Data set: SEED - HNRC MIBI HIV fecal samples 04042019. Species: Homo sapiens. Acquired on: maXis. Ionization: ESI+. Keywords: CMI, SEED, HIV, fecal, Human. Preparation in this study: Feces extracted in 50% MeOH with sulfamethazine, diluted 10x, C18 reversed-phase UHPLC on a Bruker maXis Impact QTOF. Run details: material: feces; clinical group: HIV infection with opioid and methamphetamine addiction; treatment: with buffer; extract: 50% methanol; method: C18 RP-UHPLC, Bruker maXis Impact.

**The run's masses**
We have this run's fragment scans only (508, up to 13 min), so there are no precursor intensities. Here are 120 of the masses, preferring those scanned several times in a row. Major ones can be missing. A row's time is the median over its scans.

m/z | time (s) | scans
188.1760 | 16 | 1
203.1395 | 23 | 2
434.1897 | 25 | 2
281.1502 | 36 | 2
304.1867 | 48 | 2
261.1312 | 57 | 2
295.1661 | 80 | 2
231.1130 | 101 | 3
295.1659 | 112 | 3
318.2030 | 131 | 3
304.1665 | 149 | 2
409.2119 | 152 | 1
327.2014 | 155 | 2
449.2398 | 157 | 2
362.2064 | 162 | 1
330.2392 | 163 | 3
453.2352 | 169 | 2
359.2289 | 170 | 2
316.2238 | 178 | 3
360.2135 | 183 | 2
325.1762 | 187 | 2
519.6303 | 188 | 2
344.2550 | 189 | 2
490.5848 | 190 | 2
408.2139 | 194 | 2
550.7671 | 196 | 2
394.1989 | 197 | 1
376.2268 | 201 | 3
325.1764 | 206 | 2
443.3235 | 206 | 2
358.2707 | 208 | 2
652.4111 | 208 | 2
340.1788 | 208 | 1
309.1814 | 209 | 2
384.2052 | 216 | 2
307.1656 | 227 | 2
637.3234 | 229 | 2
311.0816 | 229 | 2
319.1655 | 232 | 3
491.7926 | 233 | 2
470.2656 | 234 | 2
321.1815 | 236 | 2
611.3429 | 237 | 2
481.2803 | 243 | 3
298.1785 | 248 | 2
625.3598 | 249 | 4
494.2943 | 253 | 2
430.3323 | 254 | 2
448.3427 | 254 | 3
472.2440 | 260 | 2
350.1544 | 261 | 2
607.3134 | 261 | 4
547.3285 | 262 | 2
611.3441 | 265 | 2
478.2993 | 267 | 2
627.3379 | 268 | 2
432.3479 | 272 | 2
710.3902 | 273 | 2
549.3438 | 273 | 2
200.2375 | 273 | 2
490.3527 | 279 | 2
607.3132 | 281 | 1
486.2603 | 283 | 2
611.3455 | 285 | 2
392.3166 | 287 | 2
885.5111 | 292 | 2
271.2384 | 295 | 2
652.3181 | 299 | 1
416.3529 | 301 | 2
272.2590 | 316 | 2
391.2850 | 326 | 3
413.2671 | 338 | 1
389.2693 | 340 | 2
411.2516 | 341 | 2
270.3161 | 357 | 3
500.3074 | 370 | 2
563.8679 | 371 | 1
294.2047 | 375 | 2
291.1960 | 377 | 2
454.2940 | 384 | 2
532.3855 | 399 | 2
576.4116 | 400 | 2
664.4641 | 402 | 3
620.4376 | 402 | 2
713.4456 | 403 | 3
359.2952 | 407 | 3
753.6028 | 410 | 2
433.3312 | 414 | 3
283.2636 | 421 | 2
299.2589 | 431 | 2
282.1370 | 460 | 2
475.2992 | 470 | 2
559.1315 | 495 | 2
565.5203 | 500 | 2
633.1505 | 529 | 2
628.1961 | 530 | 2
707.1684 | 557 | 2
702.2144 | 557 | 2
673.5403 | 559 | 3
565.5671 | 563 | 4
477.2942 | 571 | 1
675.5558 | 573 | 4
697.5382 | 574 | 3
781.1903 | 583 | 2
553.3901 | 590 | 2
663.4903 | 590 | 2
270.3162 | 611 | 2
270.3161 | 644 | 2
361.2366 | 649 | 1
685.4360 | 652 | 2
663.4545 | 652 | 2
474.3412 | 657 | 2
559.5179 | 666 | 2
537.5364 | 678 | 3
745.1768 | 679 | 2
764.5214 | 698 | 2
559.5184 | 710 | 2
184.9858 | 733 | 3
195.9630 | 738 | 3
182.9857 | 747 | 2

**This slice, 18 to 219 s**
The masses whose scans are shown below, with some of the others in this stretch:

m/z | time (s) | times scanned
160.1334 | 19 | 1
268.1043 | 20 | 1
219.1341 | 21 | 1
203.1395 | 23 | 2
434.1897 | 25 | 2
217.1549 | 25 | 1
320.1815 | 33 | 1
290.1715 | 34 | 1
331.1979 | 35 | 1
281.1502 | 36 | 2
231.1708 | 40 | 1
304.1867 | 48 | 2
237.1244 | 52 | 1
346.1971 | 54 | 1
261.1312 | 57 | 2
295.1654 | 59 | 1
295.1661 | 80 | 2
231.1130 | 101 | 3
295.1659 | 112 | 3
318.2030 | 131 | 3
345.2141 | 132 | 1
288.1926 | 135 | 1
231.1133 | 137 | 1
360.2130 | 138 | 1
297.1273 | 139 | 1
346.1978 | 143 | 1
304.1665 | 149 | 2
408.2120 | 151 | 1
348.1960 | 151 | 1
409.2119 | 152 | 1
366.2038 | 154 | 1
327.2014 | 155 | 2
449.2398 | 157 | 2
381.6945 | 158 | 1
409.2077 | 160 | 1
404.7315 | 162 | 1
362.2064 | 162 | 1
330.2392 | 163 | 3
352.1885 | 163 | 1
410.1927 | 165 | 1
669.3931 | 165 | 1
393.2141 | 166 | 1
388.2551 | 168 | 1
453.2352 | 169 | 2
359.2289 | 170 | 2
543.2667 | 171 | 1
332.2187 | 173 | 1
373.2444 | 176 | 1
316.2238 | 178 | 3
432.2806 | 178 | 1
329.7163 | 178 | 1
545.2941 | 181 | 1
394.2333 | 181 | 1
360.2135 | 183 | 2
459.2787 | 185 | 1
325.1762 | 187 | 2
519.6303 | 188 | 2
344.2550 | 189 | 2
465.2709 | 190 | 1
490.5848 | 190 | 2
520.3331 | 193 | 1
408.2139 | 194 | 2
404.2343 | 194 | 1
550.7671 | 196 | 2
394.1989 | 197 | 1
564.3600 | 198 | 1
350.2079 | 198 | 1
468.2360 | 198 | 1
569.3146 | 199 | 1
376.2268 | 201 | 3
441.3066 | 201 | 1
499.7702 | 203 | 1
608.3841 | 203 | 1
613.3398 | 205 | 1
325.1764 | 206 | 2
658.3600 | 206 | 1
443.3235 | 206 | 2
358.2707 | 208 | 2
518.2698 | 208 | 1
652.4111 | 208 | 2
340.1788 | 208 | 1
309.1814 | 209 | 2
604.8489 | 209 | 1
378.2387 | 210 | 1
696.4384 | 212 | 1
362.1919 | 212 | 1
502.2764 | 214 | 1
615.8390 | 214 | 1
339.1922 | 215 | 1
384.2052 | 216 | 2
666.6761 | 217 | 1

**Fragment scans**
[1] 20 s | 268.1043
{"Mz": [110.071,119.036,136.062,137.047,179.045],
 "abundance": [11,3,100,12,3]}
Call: C10H13N5O4, seen as [M+H]+; assigned to Adenosine, Nc1ncnc2c1ncn2C1OC(CO)C(O)C1O.
Candidates for C10H13N5O4 [M+H]+, with the chance of each:
Adenosine, Nc1ncnc2c1ncn2C1OC(CO)C(O)C1O, p=91%
something else, p=9%

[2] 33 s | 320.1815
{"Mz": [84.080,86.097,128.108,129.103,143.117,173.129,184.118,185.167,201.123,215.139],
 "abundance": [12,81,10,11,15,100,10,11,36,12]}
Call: Likely formula C13H25N3O6 ([M+H]+, ion C13H26N3O6+).
Candidates for C13H25N3O6 [M+H]+, with the chance of each:
Ser-Ile-Thr, CCC(C)C(NC(=O)C(N)CO)C(=O)NC(C(=O)O)C(C)O, p=26%
Ser-Leu-Thr, CC(C)CC(NC(=O)C(N)CO)C(=O)NC(C(=O)O)C(C)O, p=11%
something else, p=63%

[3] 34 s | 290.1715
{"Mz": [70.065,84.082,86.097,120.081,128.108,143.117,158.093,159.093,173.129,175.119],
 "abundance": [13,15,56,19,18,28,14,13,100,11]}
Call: Ion formula C12H24N3O5+; adduct and structure open.

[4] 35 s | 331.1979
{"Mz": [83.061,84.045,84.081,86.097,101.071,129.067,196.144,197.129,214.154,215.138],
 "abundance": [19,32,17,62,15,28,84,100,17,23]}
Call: Likely formula C14H26N4O5 ([M+H]+, ion C14H27N4O5+).
Candidates for C14H26N4O5 [M+H]+, with the chance of each:
Gln-Leu-Ala, CC(C)CC(NC(=O)C(N)CCC(N)=O)C(=O)NC(C)C(=O)O, p=14%
Gln-Ile-Ala, CCC(C)C(NC(=O)C(N)CCC(N)=O)C(=O)NC(C)C(=O)O, p=4%
something else, p=82%

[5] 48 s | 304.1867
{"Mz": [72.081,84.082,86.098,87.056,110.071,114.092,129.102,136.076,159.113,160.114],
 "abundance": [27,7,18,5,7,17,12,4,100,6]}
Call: Likely formula C13H25N3O5 ([M+H]+, ion C13H26N3O5+).
Candidates for C13H25N3O5 [M+H]+, with the chance of each:
Ser-Val-Val, CC(C)C(NC(=O)C(NC(=O)C(N)CO)C(C)C)C(=O)O, p=38%
something else, p=62%

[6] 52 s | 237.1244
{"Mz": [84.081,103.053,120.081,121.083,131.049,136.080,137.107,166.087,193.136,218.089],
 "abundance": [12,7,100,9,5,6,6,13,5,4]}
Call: Likely formula C12H16N2O3 ([M+H]+, ion C12H17N2O3+). Class: Carboxylic acids and derivatives.

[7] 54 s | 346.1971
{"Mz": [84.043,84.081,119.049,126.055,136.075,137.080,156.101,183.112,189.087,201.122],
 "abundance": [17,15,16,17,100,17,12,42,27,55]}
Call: [M+H]+ of C15H27N3O6; a weak lead is Glu-Val-Val, CC(C)C(NC(=O)C(NC(=O)C(N)CCC(=O)O)C(C)C)C(=O)O or something close to it.
Candidates for C15H27N3O6 [M+H]+, with the chance of each:
Glu-Val-Val, CC(C)C(NC(=O)C(NC(=O)C(N)CCC(=O)O)C(C)C)C(=O)O, p=41%
Val-Glu-Val, CC(C)C(N)C(=O)NC(CCC(=O)O)C(=O)NC(C(=O)O)C(C)C, p=5%
something else, p=54%

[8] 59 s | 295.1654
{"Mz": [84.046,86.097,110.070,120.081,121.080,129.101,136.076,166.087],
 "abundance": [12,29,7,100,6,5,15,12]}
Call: Ion formula C15H23N2O4+; adduct and structure open. Class: Carboxylic acids and derivatives.

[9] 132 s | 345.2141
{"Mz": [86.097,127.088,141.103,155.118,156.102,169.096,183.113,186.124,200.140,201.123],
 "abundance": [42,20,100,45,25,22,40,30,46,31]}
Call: Likely formula C15H28N4O5 ([M+H]+, ion C15H29N4O5+).
Candidates for C15H28N4O5 [M+H]+, with the chance of each:
Asn-Val-Leu, CC(C)CC(NC(=O)C(NC(=O)C(N)CC(N)=O)C(C)C)C(=O)O, p=19%
Asn-Val-Ile, CCC(C)C(NC(=O)C(NC(=O)C(N)CC(N)=O)C(C)C)C(=O)O, p=5%
something else, p=76%

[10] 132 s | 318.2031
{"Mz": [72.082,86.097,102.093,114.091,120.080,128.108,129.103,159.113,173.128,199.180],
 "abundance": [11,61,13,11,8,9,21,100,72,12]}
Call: Likely formula C14H27N3O5 ([M+H]+, ion C14H28N3O5+).
Candidates for C14H27N3O5 [M+H]+, with the chance of each:
Ser-Val-Leu, CC(C)CC(NC(=O)C(NC(=O)C(N)CO)C(C)C)C(=O)O, p=14%
Ser-Val-Ile, CCC(C)C(NC(=O)C(NC(=O)C(N)CO)C(C)C)C(=O)O, p=7%
something else, p=79%

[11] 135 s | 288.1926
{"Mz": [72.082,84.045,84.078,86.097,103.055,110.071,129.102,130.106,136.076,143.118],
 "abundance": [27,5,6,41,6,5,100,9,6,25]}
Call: Likely formula C13H25N3O4 ([M+H]+, ion C13H26N3O4+).
Candidates for C13H25N3O4 [M+H]+, with the chance of each:
Gly-Ile-Val, CCC(C)C(NC(=O)CN)C(=O)NC(C(=O)O)C(C)C, p=7%
Gly-Val-Ile, CCC(C)C(NC(=O)C(NC(=O)CN)C(C)C)C(=O)O, p=6%
something else, p=87%

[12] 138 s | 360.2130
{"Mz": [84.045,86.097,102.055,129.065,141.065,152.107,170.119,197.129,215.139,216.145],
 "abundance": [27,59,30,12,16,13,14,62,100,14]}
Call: Likely formula C16H29N3O6 ([M+H]+, ion C16H30N3O6+).
Candidates for C16H29N3O6 [M+H]+, with the chance of each:
Glu-Ile-Val, CCC(C)C(NC(=O)C(N)CCC(=O)O)C(=O)NC(C(=O)O)C(C)C, p=12%
Glu-Leu-Val, CC(C)CC(NC(=O)C(N)CCC(=O)O)C(=O)NC(C(=O)O)C(C)C, p=8%
something else, p=80%

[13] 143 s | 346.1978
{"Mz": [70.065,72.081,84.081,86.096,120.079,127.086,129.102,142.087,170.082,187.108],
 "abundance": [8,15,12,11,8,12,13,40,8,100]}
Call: Likely formula C15H27N3O6 ([M+H]+, ion C15H28N3O6+). Class: Polypeptides.
Candidates for C15H27N3O6 [M+H]+, with the chance of each:
Asp-Val-Leu, CC(C)CC(NC(=O)C(NC(=O)C(N)CC(=O)O)C(C)C)C(=O)O, p=17%
Asp-Val-Ile, CCC(C)C(NC(=O)C(NC(=O)C(N)CC(=O)O)C(C)C)C(=O)O, p=8%
something else, p=75%

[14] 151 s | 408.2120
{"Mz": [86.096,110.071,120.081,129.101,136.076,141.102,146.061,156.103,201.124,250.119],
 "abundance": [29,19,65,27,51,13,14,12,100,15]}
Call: Fragments with one fitting formula: 136.076 C8H10NO+, 120.081 C8H10N+, 110.071 C5H8N3+. Possible markers: 136.076 (tyrosine immonium), 120.081 (phenylalanine immonium), 110.071 (histidine immonium).

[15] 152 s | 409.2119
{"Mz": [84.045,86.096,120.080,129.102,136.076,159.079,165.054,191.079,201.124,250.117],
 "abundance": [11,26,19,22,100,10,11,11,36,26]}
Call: Fragments with one fitting formula: 136.076 C8H10NO+, 129.102 C6H13N2O+, 86.096 C5H12N+. Possible markers: 136.076 (tyrosine immonium), 86.096 (leucine or isoleucine immonium).

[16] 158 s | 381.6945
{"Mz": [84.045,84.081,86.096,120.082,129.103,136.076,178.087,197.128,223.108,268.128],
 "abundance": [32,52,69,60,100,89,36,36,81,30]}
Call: Fragments with one fitting formula: 136.076 C8H10NO+, 129.103 C6H13N2O+, 86.096 C5H12N+, 84.081 C5H10N+, 84.045 C4H6NO+. Possible markers: 136.076 (tyrosine immonium), 86.096 (leucine or isoleucine immonium), 84.081 (lysine or pipecolate immonium).

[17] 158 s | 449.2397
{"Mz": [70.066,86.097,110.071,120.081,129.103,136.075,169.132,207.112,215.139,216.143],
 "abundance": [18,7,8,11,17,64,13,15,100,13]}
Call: Likely formula C22H32N4O6 ([M+H]+, ion C22H33N4O6+). Class: Polypeptides.
Candidates for C22H32N4O6 [M+H]+, with the chance of each:
CC(N)C(=O)NC(Cc1ccc(O)cc1)C(=O)N1CCCC1C(=O)NC(C(=O)O)C(C)C (in silico), p=9%
CC(NC(=O)C(N)Cc1ccc(O)cc1)C(=O)N1CCCC1C(=O)NC(C(=O)O)C(C)C (in silico), p=5%
something else, p=86%

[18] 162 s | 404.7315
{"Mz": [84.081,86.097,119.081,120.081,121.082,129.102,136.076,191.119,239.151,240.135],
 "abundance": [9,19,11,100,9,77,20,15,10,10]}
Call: Fragments with one fitting formula: 136.076 C8H10NO+, 129.102 C6H13N2O+, 120.081 C8H10N+, 86.097 C5H12N+, 84.081 C5H10N+. Possible markers: 136.076 (tyrosine immonium), 120.081 (phenylalanine immonium), 86.097 (leucine or isoleucine immonium).

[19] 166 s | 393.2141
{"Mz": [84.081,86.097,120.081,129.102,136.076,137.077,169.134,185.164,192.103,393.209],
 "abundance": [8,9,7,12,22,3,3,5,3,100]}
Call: Fragments with one fitting formula: 169.134 C9H17N2O+, 136.076 C8H10NO+, 120.081 C8H10N+, 86.097 C5H12N+, 84.081 C5H10N+. Possible markers: 136.076 (tyrosine immonium), 120.081 (phenylalanine immonium), 86.097 (leucine or isoleucine immonium).

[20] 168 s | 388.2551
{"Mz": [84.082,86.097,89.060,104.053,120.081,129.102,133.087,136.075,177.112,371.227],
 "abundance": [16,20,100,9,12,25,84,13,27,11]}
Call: Ion formula C16H38NO9+; adduct and structure open. Class: Organooxygen compounds.

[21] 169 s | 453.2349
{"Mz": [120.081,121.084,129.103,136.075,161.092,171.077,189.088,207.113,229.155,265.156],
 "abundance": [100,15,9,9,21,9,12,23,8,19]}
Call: Likely formula C21H32N4O7 ([M+H]+, ion C21H33N4O7+). Class: Polypeptides.
Candidates for C21H32N4O7 [M+H]+, with the chance of each:
CC(C)C(NC(=O)C(Cc1ccccc1)NC(=O)C(CO)NC(=O)C(N)C(C)O)C(=O)O (in silico), p=21%
something else, p=79%

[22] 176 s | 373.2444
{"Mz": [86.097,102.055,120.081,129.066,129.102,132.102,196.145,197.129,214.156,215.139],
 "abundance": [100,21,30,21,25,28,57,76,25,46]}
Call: Likely formula C17H32N4O5 ([M+H]+, ion C17H33N4O5+).

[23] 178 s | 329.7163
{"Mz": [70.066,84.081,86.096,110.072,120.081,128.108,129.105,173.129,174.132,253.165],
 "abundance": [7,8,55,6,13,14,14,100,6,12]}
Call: Fragments with one fitting formula: 128.108 C7H14NO+, 120.081 C8H10N+, 86.096 C5H12N+, 84.081 C5H10N+, 70.066 C4H8N+. Possible markers: 86.096 (leucine or isoleucine immonium).

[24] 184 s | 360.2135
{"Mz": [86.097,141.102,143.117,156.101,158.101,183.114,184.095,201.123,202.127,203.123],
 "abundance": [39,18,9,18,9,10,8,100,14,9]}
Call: Likely formula C16H29N3O6 ([M+H]+, ion C16H30N3O6+). Class: Polypeptides.

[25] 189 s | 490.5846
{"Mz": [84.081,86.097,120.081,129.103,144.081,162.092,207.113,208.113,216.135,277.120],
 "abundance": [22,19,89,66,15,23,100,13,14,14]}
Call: Fragments with one fitting formula: 144.081 C10H10N+, 129.103 C6H13N2O+, 120.081 C8H10N+, 86.097 C5H12N+, 84.081 C5H10N+. Possible markers: 120.081 (phenylalanine immonium), 86.097 (leucine or isoleucine immonium), 84.081 (lysine or pipecolate immonium).

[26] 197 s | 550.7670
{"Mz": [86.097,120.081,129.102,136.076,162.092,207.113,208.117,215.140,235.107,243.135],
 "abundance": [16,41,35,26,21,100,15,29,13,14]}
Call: Fragments with one fitting formula: 136.076 C8H10NO+, 129.102 C6H13N2O+, 120.081 C8H10N+, 86.097 C5H12N+. Possible markers: 136.076 (tyrosine immonium), 120.081 (phenylalanine immonium), 86.097 (leucine or isoleucine immonium).

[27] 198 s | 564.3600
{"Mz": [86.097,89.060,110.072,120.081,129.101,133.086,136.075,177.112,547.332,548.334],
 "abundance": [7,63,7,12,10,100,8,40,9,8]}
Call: Ion formula C24H54NO13+; adduct and structure open. Class: Organooxygen compounds.

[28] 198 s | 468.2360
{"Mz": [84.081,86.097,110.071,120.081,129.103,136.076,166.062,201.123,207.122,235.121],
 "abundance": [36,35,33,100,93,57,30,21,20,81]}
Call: Fragments with one fitting formula: 136.076 C8H10NO+, 129.103 C6H13N2O+, 120.081 C8H10N+, 84.081 C5H10N+. Possible markers: 136.076 (tyrosine immonium), 120.081 (phenylalanine immonium), 84.081 (lysine or pipecolate immonium).

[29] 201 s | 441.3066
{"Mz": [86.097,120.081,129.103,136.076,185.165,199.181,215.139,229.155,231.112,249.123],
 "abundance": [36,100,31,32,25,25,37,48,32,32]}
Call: Likely formula C22H40N4O5 ([M+H]+, ion C22H41N4O5+).

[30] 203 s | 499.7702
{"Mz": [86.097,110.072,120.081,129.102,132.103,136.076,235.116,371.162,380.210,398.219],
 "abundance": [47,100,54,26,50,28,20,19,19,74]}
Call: Fragments with one fitting formula: 136.076 C8H10NO+, 129.102 C6H13N2O+, 120.081 C8H10N+, 110.072 C5H8N3+, 86.097 C5H12N+. Possible markers: 136.076 (tyrosine immonium), 120.081 (phenylalanine immonium), 110.072 (histidine immonium).

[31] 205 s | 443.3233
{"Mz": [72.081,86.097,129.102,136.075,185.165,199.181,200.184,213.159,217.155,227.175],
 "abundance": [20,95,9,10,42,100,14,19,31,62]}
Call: Likely formula C22H42N4O5 ([M+H]+, ion C22H43N4O5+). Class: Polypeptides.
Candidates for C22H42N4O5 [M+H]+, with the chance of each:
CCC(C)C(N)C(=O)NC(C(=O)NC(C(=O)NC(C(=O)O)C(C)C)C(C)C)C(C)CC, p=20%
CCC(C)C(NC(=O)C(N)CC(C)C)C(=O)NC(C(=O)NC(C(=O)O)C(C)C)C(C)C (in silico), p=7%
CCC(C)C(N)C(=O)NC(CC(C)C)C(=O)NC(C(=O)NC(C(=O)O)C(C)C)C(C)C (in silico), p=4%
something else, p=69%

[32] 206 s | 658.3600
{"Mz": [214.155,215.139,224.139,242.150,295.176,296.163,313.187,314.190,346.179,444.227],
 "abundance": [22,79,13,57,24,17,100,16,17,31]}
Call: Likely formula C29H51N7O8S ([M+H]+, ion C29H52N7O8S+).

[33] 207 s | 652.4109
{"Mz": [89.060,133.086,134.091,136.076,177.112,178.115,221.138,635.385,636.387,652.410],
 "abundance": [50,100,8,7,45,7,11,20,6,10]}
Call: Ion formula C28H62NO15+; adduct and structure open. Class: Organooxygen compounds.

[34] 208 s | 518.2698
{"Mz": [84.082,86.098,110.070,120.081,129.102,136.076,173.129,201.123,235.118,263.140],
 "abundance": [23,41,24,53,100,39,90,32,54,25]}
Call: Fragments with one fitting formula: 173.129 C8H17N2O2+, 136.076 C8H10NO+, 129.102 C6H13N2O+, 120.081 C8H10N+. Possible markers: 136.076 (tyrosine immonium), 120.081 (phenylalanine immonium).

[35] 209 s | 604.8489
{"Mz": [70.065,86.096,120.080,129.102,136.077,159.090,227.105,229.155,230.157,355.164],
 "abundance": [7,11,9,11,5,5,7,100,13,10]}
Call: Fragments with one fitting formula: 86.096 C5H12N+, 70.065 C4H8N+.

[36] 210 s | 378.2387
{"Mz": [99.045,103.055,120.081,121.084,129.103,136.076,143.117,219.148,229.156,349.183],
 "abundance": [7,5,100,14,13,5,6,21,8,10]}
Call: Likely formula C20H31N3O4 ([M+H]+, ion C20H32N3O4+). Class: Polypeptides. A better scan would help confirm this.
Candidates for C20H31N3O4 [M+H]+, with the chance of each:
Val-Leu-Phe, CC(C)CC(NC(=O)C(N)C(C)C)C(=O)NC(Cc1ccccc1)C(=O)O, p=15%
Val-Ile-Phe, CCC(C)C(NC(=O)C(N)C(C)C)C(=O)NC(Cc1ccccc1)C(=O)O, p=6%
something else, p=79%

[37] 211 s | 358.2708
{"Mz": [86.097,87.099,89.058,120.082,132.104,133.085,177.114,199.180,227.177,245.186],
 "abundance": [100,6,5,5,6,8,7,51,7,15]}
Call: Likely formula C18H35N3O4 ([M+H]+, ion C18H36N3O4+).
Candidates for C18H35N3O4 [M+H]+, with the chance of each:
Leu-leu-leu, CC(C)CC(N)C(=O)NC(CC(C)C)C(=O)NC(CC(C)C)C(=O)O, p=15%
Ile-Ile-Ile, CCC(C)C(N)C(=O)NC(C(=O)NC(C(=O)O)C(C)CC)C(C)CC, p=4%
something else, p=81%

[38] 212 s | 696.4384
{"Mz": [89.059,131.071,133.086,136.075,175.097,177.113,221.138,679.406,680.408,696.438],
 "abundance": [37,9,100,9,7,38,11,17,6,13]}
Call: Likely HO-PEG15-OH, OCCOCCOCCOCCOCCOCCOCCOCCOCCOCCOCCOCCOCCOCCOCCO (C30H62O16, [M+NH4]+). Class: Organooxygen compounds.
Candidates for C30H62O16 [M+NH4]+, with the chance of each:
HO-PEG15-OH, OCCOCCOCCOCCOCCOCCOCCOCCOCCOCCOCCOCCOCCOCCOCCO, p=72%
something else, p=28%

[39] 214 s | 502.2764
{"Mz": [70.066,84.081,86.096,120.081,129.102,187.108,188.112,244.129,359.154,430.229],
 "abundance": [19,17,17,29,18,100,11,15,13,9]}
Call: Fragments with one fitting formula: 129.102 C6H13N2O+, 120.081 C8H10N+, 86.096 C5H12N+, 84.081 C5H10N+, 70.066 C4H8N+. Possible markers: 120.081 (phenylalanine immonium), 86.096 (leucine or isoleucine immonium), 84.081 (lysine or pipecolate immonium).

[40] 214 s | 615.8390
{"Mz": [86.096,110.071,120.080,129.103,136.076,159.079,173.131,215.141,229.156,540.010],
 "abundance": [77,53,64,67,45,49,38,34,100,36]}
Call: Fragments with one fitting formula: 136.076 C8H10NO+, 110.071 C5H8N3+. Possible markers: 136.076 (tyrosine immonium), 110.071 (histidine immonium).

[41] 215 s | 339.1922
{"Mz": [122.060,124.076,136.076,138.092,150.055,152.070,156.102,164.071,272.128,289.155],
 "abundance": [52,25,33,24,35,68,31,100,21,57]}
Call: Ion formula probably C17H27N2O5+. This ion alone may not settle the call.

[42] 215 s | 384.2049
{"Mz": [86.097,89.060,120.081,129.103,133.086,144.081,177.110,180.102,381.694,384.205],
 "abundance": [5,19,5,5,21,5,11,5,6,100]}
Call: Fragments with one fitting formula: 144.081 C10H10N+, 120.081 C8H10N+, 89.060 C4H9O2+, 86.097 C5H12N+. Possible markers: 120.081 (phenylalanine immonium), 89.060 (polyethylene glycol unit), 86.097 (leucine or isoleucine immonium).

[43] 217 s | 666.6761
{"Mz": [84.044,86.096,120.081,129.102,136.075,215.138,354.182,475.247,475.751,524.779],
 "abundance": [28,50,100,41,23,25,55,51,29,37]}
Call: Fragments with one fitting formula: 129.102 C6H13N2O+, 120.081 C8H10N+. Possible markers: 120.081 (phenylalanine immonium).

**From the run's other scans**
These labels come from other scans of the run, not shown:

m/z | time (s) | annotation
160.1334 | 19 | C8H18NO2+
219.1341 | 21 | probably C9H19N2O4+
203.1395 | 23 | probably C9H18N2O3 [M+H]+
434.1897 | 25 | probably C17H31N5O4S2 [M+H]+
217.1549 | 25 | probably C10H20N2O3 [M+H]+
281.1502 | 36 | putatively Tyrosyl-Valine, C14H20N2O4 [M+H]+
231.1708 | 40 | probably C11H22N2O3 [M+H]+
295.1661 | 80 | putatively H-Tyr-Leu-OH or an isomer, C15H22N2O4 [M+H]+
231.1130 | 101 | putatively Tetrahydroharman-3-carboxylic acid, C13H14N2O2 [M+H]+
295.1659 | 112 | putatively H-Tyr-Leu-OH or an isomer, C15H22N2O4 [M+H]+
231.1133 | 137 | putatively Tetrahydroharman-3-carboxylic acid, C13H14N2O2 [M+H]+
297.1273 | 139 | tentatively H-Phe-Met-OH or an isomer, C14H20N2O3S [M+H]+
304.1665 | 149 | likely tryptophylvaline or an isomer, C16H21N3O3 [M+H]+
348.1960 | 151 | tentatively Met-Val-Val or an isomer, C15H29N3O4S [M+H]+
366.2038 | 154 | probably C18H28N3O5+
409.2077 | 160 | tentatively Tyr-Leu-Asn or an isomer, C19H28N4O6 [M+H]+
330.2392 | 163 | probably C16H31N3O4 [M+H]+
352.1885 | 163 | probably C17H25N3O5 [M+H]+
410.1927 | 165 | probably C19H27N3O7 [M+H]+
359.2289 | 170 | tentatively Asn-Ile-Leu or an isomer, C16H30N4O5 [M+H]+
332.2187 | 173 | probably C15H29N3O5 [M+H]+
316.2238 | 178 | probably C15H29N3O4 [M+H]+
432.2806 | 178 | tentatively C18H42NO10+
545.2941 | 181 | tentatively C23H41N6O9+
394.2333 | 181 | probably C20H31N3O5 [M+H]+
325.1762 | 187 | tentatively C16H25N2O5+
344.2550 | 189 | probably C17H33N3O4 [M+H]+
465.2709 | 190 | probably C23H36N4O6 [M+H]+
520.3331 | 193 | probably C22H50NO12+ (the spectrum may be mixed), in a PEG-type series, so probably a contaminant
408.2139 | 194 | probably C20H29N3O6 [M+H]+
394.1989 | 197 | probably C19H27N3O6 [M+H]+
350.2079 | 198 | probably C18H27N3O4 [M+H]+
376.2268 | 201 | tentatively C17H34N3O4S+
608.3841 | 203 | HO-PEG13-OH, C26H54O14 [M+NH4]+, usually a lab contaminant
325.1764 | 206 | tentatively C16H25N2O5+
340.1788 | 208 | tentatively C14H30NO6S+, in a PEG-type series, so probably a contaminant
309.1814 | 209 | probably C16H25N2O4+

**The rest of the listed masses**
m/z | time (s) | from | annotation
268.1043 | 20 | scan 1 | Adenosine, C10H13N5O4 [M+H]+
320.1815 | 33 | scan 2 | probably C13H25N3O6 [M+H]+
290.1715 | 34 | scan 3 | C12H24N3O5+
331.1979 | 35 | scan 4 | probably C14H26N4O5 [M+H]+
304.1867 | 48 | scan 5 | probably C13H25N3O5 [M+H]+
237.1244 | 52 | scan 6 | probably C12H16N2O3 [M+H]+
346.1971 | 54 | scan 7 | tentatively Glu-Val-Val or an isomer, C15H27N3O6 [M+H]+
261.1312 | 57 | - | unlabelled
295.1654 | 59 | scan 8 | C15H23N2O4+
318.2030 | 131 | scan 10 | probably C14H27N3O5 [M+H]+
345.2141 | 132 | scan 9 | probably C15H28N4O5 [M+H]+
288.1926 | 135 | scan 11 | probably C13H25N3O4 [M+H]+
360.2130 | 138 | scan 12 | probably C16H29N3O6 [M+H]+
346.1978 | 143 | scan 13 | probably C15H27N3O6 [M+H]+
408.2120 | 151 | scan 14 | unlabelled
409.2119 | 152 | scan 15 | unlabelled
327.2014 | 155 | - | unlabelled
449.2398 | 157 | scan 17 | probably C22H32N4O6 [M+H]+
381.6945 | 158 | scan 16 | unlabelled
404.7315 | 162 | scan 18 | unlabelled
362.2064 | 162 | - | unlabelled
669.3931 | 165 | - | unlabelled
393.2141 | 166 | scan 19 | unlabelled
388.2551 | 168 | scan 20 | C16H38NO9+
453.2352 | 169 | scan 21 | probably C21H32N4O7 [M+H]+
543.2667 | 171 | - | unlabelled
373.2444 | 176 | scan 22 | probably C17H32N4O5 [M+H]+
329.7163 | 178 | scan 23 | unlabelled
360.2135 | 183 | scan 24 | probably C16H29N3O6 [M+H]+
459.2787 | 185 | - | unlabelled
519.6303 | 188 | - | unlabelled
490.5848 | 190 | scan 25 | unlabelled
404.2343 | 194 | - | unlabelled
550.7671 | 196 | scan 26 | unlabelled
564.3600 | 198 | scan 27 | C24H54NO13+, in a PEG-type series, so probably a contaminant
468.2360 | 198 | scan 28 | unlabelled
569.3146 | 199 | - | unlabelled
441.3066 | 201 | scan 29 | probably C22H40N4O5 [M+H]+
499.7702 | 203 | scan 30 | unlabelled
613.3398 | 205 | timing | probably [M+Na]+ of the molecule that gives 608.3841 (HO-PEG13-OH), usually a lab contaminant
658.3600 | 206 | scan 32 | probably C29H51N7O8S [M+H]+
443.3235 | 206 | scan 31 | probably C22H42N4O5 [M+H]+
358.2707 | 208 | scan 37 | probably C18H35N3O4 [M+H]+
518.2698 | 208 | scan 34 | unlabelled
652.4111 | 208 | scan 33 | C28H62NO15+, in a PEG-type series, so probably a contaminant
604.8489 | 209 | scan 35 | unlabelled
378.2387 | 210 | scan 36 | probably C20H31N3O4 [M+H]+
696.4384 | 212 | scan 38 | likely HO-PEG15-OH, C30H62O16 [M+NH4]+, usually a lab contaminant
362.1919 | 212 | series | likely an ethoxylated polymer, one of a series 44.026 Da apart in neutral mass
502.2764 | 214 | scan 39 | unlabelled
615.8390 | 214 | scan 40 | unlabelled
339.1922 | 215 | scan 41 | tentatively C17H27N2O5+
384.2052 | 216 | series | likely an ethoxylated polymer, one of a series 44.026 Da apart in neutral mass
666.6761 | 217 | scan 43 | unlabelled

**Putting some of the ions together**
- At 203 s, 2 masses probably come from one molecule, HO-PEG13-OH (C26H54O14), usually a lab contaminant: 608.3841 [M+NH4]+ and 613.3398 [M+Na]+.